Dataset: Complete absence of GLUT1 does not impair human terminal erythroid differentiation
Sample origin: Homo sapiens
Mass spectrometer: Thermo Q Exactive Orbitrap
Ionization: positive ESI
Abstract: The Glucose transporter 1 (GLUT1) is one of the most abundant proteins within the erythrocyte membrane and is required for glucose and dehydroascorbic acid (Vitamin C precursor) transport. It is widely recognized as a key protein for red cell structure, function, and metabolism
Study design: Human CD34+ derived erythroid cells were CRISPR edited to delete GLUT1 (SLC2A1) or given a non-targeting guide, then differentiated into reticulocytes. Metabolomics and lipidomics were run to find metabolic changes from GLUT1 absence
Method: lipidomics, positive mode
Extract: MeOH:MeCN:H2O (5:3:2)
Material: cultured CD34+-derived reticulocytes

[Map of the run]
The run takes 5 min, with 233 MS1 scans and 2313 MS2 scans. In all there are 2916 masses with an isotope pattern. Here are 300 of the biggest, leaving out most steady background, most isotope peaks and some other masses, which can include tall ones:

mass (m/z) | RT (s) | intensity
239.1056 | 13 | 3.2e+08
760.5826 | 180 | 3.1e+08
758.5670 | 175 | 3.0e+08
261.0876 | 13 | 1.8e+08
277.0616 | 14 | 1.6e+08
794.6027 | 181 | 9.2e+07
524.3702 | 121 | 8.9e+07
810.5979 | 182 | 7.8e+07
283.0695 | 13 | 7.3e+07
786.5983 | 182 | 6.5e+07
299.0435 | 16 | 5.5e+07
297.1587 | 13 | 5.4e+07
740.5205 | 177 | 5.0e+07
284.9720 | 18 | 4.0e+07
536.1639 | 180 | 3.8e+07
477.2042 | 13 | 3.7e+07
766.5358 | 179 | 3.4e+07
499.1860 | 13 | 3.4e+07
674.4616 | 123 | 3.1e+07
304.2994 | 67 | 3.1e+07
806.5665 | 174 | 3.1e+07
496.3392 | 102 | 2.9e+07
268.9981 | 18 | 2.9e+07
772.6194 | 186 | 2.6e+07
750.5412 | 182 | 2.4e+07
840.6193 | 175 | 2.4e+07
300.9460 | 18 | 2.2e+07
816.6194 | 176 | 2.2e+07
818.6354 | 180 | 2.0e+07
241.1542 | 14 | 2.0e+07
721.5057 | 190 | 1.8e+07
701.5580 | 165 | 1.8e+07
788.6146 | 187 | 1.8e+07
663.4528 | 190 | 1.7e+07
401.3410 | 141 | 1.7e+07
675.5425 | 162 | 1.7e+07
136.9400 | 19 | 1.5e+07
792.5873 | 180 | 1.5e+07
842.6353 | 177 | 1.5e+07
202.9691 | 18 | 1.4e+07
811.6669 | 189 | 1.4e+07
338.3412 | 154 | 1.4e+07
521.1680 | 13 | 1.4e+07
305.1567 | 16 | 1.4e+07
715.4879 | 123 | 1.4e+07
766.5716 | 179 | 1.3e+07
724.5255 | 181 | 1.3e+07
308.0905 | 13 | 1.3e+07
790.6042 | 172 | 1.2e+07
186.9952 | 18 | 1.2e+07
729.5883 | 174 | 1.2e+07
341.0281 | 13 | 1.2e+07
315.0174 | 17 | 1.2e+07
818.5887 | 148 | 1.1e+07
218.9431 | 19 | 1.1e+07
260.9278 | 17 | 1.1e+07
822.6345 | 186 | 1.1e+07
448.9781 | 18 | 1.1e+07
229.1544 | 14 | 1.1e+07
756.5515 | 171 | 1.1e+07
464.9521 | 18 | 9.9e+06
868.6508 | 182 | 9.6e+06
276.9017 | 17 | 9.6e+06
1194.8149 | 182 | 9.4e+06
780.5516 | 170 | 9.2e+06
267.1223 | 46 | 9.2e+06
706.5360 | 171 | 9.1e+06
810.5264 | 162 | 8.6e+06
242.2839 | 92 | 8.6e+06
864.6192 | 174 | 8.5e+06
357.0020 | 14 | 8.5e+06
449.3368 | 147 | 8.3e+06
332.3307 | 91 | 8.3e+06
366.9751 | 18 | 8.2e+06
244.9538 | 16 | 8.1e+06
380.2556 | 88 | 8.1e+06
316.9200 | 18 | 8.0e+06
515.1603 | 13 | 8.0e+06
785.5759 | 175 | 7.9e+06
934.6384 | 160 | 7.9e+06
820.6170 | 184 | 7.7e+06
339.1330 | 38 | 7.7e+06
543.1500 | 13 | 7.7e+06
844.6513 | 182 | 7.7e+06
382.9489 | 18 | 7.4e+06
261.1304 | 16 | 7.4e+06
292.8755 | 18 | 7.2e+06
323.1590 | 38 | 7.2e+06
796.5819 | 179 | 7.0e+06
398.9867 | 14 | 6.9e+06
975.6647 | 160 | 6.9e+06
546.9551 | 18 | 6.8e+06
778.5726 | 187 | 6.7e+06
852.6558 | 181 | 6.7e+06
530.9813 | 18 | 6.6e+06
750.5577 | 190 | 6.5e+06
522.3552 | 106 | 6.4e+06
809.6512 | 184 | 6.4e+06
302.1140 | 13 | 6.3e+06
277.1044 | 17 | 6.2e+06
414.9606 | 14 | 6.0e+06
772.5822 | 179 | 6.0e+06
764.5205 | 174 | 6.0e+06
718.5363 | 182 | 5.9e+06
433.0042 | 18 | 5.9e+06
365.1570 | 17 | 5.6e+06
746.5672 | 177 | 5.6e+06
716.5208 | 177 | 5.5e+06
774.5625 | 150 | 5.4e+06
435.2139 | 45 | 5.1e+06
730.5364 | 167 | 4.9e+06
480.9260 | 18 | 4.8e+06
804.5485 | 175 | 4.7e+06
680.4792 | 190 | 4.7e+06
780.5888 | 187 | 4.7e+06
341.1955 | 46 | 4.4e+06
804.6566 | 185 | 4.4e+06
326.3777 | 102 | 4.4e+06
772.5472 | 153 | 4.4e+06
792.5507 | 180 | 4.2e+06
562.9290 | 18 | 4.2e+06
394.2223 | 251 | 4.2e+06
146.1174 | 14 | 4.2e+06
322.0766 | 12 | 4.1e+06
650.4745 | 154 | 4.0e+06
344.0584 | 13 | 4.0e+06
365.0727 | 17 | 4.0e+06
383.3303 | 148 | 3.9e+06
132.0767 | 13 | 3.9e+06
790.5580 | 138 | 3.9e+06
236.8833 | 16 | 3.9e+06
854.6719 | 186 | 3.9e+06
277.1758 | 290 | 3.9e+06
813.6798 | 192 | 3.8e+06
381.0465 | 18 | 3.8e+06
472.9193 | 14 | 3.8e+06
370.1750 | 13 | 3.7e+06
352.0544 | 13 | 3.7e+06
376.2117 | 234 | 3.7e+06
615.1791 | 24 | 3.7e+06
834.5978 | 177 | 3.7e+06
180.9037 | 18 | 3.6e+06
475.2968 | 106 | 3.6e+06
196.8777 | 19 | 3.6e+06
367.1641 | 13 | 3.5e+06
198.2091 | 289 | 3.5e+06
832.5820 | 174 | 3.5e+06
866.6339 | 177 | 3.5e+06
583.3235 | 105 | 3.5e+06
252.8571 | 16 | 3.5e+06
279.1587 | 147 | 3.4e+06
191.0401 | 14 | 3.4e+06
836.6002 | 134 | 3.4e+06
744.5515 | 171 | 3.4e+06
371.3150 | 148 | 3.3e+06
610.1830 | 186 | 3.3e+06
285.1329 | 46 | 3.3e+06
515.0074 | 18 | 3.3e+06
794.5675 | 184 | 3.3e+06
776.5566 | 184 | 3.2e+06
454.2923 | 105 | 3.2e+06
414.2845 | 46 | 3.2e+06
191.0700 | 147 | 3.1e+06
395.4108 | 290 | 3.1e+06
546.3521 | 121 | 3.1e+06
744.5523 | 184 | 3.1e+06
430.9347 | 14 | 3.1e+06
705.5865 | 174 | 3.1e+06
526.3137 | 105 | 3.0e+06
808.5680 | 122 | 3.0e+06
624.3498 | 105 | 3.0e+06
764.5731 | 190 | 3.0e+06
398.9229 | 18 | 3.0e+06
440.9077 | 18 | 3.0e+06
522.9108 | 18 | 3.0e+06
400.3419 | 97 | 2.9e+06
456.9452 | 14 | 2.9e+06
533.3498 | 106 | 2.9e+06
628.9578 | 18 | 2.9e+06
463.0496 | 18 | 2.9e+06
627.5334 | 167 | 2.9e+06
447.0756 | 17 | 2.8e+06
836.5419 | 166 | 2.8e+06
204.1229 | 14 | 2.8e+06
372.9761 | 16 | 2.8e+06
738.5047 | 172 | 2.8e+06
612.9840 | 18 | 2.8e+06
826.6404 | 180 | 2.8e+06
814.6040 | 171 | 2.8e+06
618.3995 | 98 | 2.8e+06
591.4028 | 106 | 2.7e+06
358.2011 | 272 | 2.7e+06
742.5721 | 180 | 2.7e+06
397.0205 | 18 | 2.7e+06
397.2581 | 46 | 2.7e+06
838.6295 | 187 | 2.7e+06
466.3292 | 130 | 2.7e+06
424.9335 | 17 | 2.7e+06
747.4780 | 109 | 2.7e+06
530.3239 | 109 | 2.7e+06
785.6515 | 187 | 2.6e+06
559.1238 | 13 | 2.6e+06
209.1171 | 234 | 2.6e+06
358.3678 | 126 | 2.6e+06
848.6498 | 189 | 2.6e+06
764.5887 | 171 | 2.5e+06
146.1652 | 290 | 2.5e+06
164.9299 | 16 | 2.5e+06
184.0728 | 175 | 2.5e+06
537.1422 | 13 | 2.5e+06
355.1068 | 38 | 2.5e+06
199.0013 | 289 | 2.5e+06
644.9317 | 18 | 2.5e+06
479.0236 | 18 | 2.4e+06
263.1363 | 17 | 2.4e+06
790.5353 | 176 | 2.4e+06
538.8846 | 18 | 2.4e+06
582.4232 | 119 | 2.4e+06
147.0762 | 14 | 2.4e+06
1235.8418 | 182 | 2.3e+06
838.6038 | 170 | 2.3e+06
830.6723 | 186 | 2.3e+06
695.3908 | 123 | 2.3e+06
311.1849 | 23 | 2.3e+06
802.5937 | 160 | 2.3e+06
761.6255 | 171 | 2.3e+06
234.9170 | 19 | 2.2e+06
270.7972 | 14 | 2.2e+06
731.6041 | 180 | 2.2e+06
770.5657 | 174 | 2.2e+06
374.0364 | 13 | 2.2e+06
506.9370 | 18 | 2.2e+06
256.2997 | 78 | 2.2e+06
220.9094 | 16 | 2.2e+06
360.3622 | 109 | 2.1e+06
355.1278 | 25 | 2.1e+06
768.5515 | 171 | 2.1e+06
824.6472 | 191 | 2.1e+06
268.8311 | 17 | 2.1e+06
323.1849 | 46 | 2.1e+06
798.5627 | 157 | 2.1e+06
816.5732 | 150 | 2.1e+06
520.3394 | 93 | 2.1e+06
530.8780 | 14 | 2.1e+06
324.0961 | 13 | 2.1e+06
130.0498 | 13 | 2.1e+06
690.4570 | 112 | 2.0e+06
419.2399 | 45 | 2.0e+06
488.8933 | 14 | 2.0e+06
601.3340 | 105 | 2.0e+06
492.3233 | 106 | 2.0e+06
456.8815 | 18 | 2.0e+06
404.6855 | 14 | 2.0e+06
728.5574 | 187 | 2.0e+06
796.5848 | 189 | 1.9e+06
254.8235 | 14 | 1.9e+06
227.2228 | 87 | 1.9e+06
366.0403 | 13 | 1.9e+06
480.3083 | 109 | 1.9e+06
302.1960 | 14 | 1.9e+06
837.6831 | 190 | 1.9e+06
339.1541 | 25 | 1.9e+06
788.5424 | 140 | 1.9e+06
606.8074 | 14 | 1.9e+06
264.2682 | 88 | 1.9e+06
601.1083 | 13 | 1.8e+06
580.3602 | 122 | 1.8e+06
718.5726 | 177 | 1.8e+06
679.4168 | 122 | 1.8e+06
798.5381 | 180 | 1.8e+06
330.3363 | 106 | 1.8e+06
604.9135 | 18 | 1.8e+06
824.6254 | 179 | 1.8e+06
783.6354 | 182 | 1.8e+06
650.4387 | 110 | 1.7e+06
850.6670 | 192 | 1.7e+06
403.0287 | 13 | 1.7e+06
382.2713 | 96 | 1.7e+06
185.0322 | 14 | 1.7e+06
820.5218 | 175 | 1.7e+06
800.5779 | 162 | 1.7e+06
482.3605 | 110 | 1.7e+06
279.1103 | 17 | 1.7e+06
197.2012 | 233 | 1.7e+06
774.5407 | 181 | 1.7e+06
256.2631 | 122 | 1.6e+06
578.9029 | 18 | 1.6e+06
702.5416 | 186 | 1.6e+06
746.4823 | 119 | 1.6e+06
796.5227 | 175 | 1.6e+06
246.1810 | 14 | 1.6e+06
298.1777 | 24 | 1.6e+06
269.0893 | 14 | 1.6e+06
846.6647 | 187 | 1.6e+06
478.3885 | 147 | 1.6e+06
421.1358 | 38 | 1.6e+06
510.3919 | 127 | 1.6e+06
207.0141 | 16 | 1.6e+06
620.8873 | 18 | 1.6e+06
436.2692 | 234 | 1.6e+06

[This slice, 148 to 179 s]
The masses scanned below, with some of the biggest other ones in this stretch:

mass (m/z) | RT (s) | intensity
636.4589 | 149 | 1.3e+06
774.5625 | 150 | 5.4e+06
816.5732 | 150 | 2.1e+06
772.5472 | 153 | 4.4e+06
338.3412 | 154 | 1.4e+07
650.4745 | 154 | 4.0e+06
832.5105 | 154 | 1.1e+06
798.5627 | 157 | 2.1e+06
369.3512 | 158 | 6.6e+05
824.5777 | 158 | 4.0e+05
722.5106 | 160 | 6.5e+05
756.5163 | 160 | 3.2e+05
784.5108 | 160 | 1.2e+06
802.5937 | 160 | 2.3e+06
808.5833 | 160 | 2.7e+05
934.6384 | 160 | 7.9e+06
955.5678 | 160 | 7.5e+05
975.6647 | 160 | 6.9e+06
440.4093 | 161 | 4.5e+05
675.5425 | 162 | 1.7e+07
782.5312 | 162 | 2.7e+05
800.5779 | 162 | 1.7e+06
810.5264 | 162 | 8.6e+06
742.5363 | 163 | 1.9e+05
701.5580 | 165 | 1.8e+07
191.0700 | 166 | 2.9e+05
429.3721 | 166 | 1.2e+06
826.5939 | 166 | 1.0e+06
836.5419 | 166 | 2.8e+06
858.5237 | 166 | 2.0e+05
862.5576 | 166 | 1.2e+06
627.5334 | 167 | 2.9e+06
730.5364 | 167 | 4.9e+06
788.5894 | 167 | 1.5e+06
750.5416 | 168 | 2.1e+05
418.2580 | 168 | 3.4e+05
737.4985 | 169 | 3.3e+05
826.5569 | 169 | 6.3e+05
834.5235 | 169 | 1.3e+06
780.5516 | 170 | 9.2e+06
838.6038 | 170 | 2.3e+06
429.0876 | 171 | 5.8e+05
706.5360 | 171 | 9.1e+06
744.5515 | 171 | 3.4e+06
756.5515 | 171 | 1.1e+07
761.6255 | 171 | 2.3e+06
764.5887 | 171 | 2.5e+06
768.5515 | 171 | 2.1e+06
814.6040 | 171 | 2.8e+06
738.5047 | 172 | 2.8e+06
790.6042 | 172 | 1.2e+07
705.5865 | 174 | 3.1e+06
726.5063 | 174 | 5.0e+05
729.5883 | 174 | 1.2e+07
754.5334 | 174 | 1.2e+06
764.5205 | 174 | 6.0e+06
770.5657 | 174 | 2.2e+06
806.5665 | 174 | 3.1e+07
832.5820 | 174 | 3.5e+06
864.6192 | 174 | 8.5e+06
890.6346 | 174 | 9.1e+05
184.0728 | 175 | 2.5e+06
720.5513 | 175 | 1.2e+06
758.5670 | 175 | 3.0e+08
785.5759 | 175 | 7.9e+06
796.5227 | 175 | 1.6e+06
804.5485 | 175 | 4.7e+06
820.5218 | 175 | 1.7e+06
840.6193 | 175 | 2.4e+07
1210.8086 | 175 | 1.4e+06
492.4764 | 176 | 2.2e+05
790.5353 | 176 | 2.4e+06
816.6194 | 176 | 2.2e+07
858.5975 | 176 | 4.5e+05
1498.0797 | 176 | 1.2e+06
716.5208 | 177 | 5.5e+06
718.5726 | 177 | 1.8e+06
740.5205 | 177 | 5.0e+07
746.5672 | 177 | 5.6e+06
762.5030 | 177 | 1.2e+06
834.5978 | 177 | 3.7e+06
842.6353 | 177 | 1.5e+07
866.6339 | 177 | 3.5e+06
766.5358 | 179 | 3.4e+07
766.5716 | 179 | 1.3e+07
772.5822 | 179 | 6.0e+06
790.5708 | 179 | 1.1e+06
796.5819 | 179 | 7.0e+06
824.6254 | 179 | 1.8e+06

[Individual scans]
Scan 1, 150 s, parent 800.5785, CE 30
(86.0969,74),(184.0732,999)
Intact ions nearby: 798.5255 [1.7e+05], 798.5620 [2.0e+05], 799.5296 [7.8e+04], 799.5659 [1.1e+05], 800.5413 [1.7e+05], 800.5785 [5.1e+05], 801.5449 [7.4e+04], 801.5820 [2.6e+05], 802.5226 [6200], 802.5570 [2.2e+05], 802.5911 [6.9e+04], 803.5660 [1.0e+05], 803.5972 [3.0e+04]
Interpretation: Ion formula probably C44H83NO9P+. Confidence 0.88.

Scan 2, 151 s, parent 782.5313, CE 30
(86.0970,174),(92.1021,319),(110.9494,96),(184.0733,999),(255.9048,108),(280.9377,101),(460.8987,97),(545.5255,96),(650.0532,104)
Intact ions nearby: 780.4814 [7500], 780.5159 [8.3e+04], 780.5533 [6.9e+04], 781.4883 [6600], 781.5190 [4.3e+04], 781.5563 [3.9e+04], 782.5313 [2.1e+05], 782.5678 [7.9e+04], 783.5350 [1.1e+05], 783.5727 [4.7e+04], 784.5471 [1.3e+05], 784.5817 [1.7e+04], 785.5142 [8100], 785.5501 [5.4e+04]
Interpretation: Ion formula probably C43H77NO9P+.

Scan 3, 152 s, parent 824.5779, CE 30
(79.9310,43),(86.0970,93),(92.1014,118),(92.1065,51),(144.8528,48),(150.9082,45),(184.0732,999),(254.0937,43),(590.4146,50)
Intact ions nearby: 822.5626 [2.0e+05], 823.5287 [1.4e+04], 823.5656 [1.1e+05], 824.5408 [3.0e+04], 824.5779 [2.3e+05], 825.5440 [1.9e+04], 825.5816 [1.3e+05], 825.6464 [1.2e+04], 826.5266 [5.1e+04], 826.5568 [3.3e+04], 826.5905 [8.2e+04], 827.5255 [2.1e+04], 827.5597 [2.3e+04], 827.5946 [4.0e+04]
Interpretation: The ion is C44H84NNaO9P+. This ion alone may not settle the call. Confidence 0.96.

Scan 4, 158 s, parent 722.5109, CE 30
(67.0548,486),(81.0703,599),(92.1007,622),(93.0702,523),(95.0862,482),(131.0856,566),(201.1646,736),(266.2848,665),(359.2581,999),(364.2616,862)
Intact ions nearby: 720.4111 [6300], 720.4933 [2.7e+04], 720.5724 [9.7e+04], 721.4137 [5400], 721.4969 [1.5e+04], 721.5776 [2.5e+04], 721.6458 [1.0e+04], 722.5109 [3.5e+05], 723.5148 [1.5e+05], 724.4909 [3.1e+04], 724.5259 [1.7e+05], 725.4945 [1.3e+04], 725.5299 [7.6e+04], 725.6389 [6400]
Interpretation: Ion formula probably C41H73NO7P+. Confidence 0.90. Likely class: Glycerophospholipids.

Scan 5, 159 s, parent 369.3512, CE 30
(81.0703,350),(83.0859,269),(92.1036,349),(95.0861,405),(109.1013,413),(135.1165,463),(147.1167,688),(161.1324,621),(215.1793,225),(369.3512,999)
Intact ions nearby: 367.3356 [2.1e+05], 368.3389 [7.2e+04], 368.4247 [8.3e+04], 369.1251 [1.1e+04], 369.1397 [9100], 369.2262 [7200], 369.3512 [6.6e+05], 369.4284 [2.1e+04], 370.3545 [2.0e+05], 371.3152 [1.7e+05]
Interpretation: Fragment formulas: 161.1324 C12H17+, 147.1167 C11H15+. The ion is C27H45+. May be an in-source fragment. Confidence 1.00.

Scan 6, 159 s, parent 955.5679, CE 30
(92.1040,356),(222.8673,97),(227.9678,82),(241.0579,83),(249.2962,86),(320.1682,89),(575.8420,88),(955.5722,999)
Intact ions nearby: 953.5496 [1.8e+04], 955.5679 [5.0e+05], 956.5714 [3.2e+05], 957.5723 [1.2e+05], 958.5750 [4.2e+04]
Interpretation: Ion formula probably C56H84KO10+. This ion alone may not settle the call.

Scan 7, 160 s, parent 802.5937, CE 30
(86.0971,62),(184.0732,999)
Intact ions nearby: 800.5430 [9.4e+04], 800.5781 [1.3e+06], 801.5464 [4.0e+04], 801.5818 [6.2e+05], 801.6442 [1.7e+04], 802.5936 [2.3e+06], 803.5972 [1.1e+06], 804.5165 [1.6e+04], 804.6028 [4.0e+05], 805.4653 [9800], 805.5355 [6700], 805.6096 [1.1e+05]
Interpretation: Lipid PC 36:2;O (C44H84NO9P, [M+H]+); chains and positions are not fixed. Confidence 0.93.

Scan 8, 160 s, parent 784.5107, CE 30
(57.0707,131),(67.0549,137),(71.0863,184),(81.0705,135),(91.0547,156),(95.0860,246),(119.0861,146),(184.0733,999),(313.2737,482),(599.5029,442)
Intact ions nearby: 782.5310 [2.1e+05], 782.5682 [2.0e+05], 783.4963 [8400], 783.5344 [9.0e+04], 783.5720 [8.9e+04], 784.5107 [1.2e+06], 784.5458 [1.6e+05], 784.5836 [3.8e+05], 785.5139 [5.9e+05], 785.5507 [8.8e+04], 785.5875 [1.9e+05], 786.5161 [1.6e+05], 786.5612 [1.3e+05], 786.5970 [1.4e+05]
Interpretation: Level 3: PS 36:4 | C42H74NO10P | [M+H]+. Sum composition; the individual chains are not resolved.

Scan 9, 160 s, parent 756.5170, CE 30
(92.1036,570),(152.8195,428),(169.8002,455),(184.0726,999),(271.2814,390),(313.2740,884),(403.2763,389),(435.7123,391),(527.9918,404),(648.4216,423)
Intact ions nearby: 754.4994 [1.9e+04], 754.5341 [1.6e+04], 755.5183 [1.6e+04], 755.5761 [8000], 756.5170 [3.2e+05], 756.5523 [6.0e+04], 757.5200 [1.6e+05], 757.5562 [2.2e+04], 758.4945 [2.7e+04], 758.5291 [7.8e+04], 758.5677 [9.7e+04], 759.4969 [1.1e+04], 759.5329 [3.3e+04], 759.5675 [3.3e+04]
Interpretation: Ion formula probably C41H75NO9P+. Some main peaks are unassigned, so the spectrum may be mixed.

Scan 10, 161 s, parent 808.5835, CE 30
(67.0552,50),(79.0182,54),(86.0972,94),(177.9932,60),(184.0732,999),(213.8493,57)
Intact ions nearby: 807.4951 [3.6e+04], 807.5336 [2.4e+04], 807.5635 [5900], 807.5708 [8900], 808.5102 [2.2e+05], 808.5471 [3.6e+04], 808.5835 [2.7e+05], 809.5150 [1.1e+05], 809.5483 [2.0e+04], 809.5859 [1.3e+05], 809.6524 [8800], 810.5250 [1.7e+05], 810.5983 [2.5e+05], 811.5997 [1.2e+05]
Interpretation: Assigned product ions: 184.0732 C5H15NO4P+, 86.0972 C5H12N+. PC 38:5, C46H82NO8P, [M+H]+; phosphatidylcholine by its class-specific fragments.

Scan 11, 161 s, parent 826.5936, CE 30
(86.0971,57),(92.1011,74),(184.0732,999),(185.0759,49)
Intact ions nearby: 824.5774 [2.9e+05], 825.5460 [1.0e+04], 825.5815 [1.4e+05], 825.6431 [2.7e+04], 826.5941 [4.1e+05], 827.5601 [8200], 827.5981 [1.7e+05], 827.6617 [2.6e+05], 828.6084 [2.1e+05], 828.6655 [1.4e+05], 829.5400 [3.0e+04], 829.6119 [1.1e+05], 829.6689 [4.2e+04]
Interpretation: Likely the lipid PC 38:4;O (C46H84NO9P, [M+H]+). Confidence 0.78.

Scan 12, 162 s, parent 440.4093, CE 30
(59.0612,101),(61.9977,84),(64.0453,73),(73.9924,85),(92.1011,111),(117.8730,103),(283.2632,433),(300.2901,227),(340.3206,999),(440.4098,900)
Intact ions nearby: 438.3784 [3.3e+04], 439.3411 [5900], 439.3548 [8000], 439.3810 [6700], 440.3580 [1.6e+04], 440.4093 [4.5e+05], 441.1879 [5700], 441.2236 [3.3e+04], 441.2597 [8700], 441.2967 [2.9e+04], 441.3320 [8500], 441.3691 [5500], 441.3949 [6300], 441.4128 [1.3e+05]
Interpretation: Assigned product ions: 340.3206 C21H42NO2+, 283.2632 C18H35O2+. Ion C27H54NO3+, likely [M+H]+ of C27H53NO3; structure open. Confidence 0.85.
Possible structures for C27H53NO3 [M+H]+ (probability):
CCCCCCCCCCCCCCCC(=O)OCCN1C(C)(C)CC(O)CC1(C)C (in silico): 0.22
not listed: 0.78

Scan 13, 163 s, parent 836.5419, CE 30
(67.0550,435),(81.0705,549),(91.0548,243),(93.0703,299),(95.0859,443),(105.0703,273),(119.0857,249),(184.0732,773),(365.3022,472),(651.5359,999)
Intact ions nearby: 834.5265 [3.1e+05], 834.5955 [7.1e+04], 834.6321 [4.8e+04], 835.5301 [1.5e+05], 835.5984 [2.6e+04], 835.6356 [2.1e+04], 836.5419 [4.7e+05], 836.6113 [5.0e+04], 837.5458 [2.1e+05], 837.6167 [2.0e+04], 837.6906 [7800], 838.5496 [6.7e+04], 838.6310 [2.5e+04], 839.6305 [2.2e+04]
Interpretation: PS 40:6, C46H78NO10P, [M+H]+; phosphatidylserine by its class-specific fragments.

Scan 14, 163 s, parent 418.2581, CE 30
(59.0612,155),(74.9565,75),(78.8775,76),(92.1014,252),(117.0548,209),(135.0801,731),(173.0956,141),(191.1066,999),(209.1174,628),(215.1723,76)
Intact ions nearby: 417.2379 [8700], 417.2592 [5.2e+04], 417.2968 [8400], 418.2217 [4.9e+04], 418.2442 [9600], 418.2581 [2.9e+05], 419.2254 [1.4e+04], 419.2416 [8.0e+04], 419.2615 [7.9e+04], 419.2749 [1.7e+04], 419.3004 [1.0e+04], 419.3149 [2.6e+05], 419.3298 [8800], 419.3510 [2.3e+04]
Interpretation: Ion C24H36NO5+, likely [M+NH4]+ of C24H32O5; structure open. Confidence 0.98.
Possible structures for C24H32O5 [M+NH4]+ (probability):
CCCOCC(O)COc1ccc(C(C)(C)c2ccc(OCC3CO3)cc2)cc1: 0.27
CC(C)OCC(O)COc1ccc(C(C)(C)c2ccc(OCC3CO3)cc2)cc1 (in silico): 0.16
not listed: 0.57

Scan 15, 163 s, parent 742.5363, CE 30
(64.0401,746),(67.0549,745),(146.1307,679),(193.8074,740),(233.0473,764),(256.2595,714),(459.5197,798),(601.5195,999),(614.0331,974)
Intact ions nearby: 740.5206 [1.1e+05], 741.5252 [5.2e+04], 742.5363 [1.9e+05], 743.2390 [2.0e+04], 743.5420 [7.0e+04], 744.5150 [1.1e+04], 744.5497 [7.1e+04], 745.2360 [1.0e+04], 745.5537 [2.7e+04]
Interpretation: PE 36:3, C41H76NO8P, [M+H]+; phosphatidylethanolamine by its class-specific fragments.

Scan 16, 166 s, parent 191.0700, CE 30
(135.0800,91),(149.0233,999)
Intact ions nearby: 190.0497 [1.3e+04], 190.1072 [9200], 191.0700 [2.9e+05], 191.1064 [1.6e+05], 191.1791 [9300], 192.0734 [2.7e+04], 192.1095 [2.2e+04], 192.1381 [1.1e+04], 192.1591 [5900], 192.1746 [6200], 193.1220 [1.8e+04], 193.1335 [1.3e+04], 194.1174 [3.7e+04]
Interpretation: The ion is C11H11O3+. Confidence 0.96.
Possible structures for C11H12O4 [M+H-H2O]+ (probability):
2-propoxycarbonylbenzoic acid, CCCOC(=O)c1ccccc1C(=O)O: 0.34
not listed: 0.66

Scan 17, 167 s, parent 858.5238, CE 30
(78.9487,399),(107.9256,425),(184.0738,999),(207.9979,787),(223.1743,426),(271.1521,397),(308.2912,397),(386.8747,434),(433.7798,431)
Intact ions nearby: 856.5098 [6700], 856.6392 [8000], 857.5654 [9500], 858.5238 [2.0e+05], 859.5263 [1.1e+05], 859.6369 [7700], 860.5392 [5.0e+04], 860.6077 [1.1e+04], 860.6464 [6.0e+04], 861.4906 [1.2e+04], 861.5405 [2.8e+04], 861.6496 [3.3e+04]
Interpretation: Comes out with scan 13, and the two masses fit one molecule, C46H78NO10P, as [M+H]+ there and [M+Na]+ here. So this ion is probably C46H78NNaO10P+.

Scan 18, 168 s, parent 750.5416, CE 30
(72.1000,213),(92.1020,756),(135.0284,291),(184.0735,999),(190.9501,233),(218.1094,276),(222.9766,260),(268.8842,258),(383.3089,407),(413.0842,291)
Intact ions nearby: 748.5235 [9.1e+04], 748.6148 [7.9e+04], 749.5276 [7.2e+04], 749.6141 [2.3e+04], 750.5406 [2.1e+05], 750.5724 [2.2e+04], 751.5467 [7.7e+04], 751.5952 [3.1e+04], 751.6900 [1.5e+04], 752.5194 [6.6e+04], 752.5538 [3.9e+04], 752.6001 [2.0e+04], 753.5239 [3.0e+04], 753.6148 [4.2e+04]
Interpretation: Ion formula probably C43H77NO7P+. Some main peaks are unassigned, so the spectrum may be mixed.

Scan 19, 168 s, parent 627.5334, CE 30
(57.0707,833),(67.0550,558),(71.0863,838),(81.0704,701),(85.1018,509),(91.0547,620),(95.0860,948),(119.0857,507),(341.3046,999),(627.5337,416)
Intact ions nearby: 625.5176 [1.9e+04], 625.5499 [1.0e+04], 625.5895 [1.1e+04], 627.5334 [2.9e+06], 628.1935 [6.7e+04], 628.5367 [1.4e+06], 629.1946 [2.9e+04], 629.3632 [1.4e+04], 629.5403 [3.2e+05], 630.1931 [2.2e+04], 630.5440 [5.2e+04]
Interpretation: Ion formula probably C41H71O4+. Confidence 0.51.

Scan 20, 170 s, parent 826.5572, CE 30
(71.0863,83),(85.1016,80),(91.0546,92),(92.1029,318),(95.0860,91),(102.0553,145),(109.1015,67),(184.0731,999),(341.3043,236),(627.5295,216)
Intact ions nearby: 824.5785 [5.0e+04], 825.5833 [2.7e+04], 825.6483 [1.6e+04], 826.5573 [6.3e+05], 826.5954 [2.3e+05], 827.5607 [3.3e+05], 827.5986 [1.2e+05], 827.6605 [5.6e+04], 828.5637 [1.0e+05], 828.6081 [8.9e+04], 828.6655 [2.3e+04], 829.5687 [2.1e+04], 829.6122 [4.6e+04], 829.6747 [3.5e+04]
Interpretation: Ion formula probably C45H81NO10P+. The call may need more than this one scan. Confidence 0.74.
Possible structures for C45H80NO10P [M+H]+ (probability):
CCCCCC=CCC=CCC=CCC=CCCCC(=O)OC(COC(=O)CCCCCCCCCCCCCCCCC)COP(=O)(O)OCCNCC(=O)O: 0.15
not listed: 0.85

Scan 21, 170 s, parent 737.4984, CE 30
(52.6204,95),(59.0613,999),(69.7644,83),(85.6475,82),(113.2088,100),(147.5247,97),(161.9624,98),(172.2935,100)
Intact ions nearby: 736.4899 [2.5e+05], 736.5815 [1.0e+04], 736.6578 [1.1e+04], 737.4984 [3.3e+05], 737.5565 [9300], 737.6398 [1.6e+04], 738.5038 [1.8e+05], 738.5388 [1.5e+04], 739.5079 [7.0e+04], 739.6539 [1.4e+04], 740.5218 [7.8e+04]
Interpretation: Tentatively the lipid SM 34:3;O2 (C39H75N2O6P, [M+K]+). This ion alone may not settle the call. Confidence 0.63.

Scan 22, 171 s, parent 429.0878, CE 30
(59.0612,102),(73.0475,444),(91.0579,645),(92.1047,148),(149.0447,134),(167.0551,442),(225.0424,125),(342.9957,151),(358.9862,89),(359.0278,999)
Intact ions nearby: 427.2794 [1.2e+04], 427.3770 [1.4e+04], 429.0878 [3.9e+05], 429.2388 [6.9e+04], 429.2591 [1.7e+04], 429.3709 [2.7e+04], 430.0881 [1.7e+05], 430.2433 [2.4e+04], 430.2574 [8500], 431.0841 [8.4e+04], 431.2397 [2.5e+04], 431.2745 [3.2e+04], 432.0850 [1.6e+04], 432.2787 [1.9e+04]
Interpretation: Reads as siloxane background ion. Confidence 0.95.

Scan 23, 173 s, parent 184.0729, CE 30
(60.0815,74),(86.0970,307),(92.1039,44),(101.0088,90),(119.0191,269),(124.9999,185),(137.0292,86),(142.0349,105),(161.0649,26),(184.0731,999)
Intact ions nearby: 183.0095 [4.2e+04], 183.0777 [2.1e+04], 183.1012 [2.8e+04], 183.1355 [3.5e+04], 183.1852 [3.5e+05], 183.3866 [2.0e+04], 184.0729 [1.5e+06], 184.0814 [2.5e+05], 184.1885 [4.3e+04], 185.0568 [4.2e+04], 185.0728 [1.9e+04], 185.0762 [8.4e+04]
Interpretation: The ion is C5H15NO4P+. May be an in-source fragment.

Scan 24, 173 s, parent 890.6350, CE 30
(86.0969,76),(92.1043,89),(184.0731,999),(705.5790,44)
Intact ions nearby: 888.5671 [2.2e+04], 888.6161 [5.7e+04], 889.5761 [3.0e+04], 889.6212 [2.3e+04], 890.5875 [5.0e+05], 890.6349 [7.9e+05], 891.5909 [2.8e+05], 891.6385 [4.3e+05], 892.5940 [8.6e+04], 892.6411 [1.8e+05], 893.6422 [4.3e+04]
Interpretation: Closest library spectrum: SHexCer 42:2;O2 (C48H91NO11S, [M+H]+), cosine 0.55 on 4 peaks; too weak to name it.

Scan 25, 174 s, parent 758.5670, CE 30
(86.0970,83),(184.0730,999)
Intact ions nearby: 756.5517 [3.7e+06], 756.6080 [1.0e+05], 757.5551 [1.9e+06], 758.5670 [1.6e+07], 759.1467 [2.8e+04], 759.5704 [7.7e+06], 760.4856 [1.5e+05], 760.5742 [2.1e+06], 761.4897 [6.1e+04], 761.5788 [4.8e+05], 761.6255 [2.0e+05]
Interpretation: Assigned product ions: 184.0730 C5H15NO4P+, 86.0970 C5H12N+. Lipid PC 34:2 (C42H80NO8P, [M+H]+); chains and positions are not fixed. Confidence 0.98.

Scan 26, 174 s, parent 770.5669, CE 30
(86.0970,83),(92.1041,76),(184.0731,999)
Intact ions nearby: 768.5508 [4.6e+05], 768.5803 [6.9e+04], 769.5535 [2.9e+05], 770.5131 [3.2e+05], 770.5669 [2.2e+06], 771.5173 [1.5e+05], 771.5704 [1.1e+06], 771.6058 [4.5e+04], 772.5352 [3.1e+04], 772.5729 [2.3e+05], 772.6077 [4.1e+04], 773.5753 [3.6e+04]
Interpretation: Ion formula probably C43H81NO8P+. Confidence 0.81.

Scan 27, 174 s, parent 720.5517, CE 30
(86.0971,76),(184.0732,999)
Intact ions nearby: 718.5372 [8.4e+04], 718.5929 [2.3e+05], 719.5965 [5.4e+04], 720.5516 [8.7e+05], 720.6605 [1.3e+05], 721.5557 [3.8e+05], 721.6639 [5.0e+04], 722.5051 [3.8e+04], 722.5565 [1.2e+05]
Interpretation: Assigned ions: 184.0732 C5H15NO4P+, 86.0971 C5H12N+. phosphatidylcholine; PC 31:0; C39H78NO8P; [M+H]+.

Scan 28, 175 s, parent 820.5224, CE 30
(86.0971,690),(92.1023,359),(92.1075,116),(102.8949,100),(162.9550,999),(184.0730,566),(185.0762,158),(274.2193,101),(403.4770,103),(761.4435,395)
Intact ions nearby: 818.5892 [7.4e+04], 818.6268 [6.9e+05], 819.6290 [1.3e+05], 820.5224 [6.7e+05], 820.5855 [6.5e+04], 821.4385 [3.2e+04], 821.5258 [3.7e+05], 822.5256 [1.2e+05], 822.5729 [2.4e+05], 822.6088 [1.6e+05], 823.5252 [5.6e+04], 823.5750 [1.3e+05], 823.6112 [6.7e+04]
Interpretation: The ion is C42H81KNNaO8P+. This ion alone may not settle the call.

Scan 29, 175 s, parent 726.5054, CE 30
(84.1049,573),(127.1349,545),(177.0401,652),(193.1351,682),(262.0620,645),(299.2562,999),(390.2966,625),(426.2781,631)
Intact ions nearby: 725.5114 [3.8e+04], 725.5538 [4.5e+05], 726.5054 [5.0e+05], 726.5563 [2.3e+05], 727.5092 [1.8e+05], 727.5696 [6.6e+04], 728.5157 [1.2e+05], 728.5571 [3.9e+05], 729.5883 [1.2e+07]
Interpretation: Ion formula probably C40H73NO8P+.

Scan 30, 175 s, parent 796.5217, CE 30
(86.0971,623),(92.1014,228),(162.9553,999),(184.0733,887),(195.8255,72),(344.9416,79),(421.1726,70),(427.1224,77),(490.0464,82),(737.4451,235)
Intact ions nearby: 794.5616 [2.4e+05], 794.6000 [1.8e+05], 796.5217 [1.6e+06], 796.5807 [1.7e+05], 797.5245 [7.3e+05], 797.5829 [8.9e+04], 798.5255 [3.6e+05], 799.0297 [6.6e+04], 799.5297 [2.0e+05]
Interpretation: Appears at about the same time as scan 25, and together they fit one molecule, C42H80NO8P, as [M+H]+ there and [M+K]+ here. Likely the lipid PC 34:2 (C42H80NO8P, [M+K]+). This ion alone may not settle the call. Confidence 0.81.

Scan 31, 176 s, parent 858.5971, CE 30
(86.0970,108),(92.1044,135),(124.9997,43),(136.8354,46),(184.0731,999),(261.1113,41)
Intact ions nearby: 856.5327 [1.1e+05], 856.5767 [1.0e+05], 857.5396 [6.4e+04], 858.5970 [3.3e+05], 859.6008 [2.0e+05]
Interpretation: [M+H]+ of PC 42:8, C50H84NO8P (rule-based lipid annotation).

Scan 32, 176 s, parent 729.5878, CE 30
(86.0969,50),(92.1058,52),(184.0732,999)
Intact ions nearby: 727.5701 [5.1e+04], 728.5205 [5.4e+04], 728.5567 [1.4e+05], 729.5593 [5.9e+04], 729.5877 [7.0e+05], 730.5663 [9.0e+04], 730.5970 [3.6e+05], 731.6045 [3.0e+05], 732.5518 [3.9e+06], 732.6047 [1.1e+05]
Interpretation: Lipid: SM 36:2;O2 (C41H81N2O6P, [M+H]+).

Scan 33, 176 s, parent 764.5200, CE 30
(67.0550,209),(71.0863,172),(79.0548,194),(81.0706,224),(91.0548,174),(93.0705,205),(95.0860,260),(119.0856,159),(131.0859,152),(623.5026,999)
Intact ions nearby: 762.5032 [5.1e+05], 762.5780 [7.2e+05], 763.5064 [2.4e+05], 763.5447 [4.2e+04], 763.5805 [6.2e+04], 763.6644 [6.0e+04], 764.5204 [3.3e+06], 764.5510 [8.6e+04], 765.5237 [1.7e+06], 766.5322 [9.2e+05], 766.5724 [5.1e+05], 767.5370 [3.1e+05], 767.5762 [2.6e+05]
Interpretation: The ion is C43H75NO8P+. Confidence 1.00. Likely class: Glycerophospholipids.

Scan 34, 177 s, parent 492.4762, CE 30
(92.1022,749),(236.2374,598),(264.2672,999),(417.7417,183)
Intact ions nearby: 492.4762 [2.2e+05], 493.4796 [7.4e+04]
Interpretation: The ion is C32H62NO2+. This scan alone may not settle the call.

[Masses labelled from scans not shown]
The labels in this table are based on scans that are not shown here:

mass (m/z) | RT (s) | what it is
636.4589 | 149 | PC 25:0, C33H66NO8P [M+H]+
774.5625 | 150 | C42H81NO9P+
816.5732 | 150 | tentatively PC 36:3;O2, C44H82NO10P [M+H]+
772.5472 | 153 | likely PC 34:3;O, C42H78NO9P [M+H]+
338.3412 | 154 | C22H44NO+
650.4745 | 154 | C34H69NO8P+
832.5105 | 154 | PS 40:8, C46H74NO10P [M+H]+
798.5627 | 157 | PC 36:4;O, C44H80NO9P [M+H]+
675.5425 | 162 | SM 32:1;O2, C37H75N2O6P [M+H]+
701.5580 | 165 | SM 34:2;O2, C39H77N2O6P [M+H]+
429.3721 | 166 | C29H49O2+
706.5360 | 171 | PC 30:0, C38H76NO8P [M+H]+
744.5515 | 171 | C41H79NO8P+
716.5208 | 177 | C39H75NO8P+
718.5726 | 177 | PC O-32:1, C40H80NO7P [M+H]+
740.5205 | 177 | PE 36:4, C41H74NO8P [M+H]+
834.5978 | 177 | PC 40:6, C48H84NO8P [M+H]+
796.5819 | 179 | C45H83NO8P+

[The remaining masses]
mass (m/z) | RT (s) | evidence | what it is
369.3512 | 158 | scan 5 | C27H45+
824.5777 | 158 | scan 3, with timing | probably [M+Na]+ of the molecule that gives 802.5937 (PC 36:2;O)
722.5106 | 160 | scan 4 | tentatively C41H73NO7P+
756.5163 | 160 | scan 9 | tentatively C41H75NO9P+ (the spectrum may be mixed)
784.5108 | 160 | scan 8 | PS 36:4, C42H74NO10P [M+H]+
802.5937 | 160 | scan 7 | PC 36:2;O, C44H84NO9P [M+H]+
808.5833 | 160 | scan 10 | PC 38:5, C46H82NO8P [M+H]+
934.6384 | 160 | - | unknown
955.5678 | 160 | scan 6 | tentatively C56H84KO10+
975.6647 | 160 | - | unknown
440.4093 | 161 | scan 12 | probably C27H53NO3 [M+H]+
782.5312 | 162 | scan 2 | tentatively C43H77NO9P+
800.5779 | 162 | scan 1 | tentatively C44H83NO9P+
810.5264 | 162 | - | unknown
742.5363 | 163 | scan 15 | PE 36:3, C41H76NO8P [M+H]+
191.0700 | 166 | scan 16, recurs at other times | C11H11O3+ (perhaps background, or a peak's tail)
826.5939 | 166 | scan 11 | likely PC 38:4;O, C46H84NO9P [M+H]+
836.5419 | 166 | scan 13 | PS 40:6, C46H78NO10P [M+H]+
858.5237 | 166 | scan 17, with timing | probably [M+Na]+ of the molecule that gives 836.5419 (PS 40:6)
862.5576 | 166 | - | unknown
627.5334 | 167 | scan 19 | tentatively C41H71O4+
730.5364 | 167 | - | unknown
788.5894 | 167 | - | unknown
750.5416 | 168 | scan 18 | tentatively C43H77NO7P+ (the spectrum may be mixed)
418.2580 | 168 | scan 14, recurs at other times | probably C24H32O5 [M+NH4]+ (perhaps background, or a peak's tail)
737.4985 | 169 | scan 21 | tentatively SM 34:3;O2, C39H75N2O6P [M+K]+
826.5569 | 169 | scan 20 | tentatively C45H81NO10P+
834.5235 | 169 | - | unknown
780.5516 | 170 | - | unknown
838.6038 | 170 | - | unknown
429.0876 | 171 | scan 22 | probably a siloxane background ion
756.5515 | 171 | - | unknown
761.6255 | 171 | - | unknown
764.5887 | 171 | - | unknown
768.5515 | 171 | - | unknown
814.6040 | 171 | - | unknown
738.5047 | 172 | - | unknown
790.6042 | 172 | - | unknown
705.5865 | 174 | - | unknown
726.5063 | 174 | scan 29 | tentatively C40H73NO8P+
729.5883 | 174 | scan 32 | SM 36:2;O2, C41H81N2O6P [M+H]+
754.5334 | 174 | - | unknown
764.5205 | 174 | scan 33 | C43H75NO8P+
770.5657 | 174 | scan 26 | tentatively C43H81NO8P+
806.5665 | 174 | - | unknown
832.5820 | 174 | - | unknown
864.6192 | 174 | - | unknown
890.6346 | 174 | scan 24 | unknown
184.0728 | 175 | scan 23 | probably C5H15NO4P+
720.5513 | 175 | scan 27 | PC 31:0, C39H78NO8P [M+H]+
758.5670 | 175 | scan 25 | PC 34:2, C42H80NO8P [M+H]+
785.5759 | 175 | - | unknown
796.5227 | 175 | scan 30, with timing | probably [M+K]+ of the molecule that gives 758.5670 (PC 34:2)
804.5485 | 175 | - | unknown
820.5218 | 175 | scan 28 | probably C42H81KNNaO8P+
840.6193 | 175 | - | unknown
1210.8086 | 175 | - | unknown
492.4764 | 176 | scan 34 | probably C32H62NO2+
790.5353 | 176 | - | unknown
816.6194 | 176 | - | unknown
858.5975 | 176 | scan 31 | PC 42:8, C50H84NO8P [M+H]+
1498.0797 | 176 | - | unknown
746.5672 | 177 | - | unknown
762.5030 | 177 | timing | probably [M+Na]+ of the molecule that gives 740.5205 (PE 36:4)
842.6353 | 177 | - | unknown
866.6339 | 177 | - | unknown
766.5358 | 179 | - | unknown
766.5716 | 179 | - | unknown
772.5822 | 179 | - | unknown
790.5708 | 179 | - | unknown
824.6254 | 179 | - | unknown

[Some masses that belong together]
- At 160 s, 2 masses probably come from one molecule, PC 36:2;O (C44H84NO9P): 802.5937 [M+H]+ and 824.5777 [M+Na]+.
- At 166 s, 2 masses probably come from one molecule, PS 40:6 (C46H78NO10P): 836.5419 [M+H]+ and 858.5237 [M+Na]+.
- At 175 s, 2 masses probably come from one molecule, PC 34:2 (C42H80NO8P): 758.5670 [M+H]+ and 796.5227 [M+K]+.
- At 177 s, 2 masses probably come from one molecule, PE 36:4 (C41H74NO8P): 740.5205 [M+H]+ and 762.5030 [M+Na]+.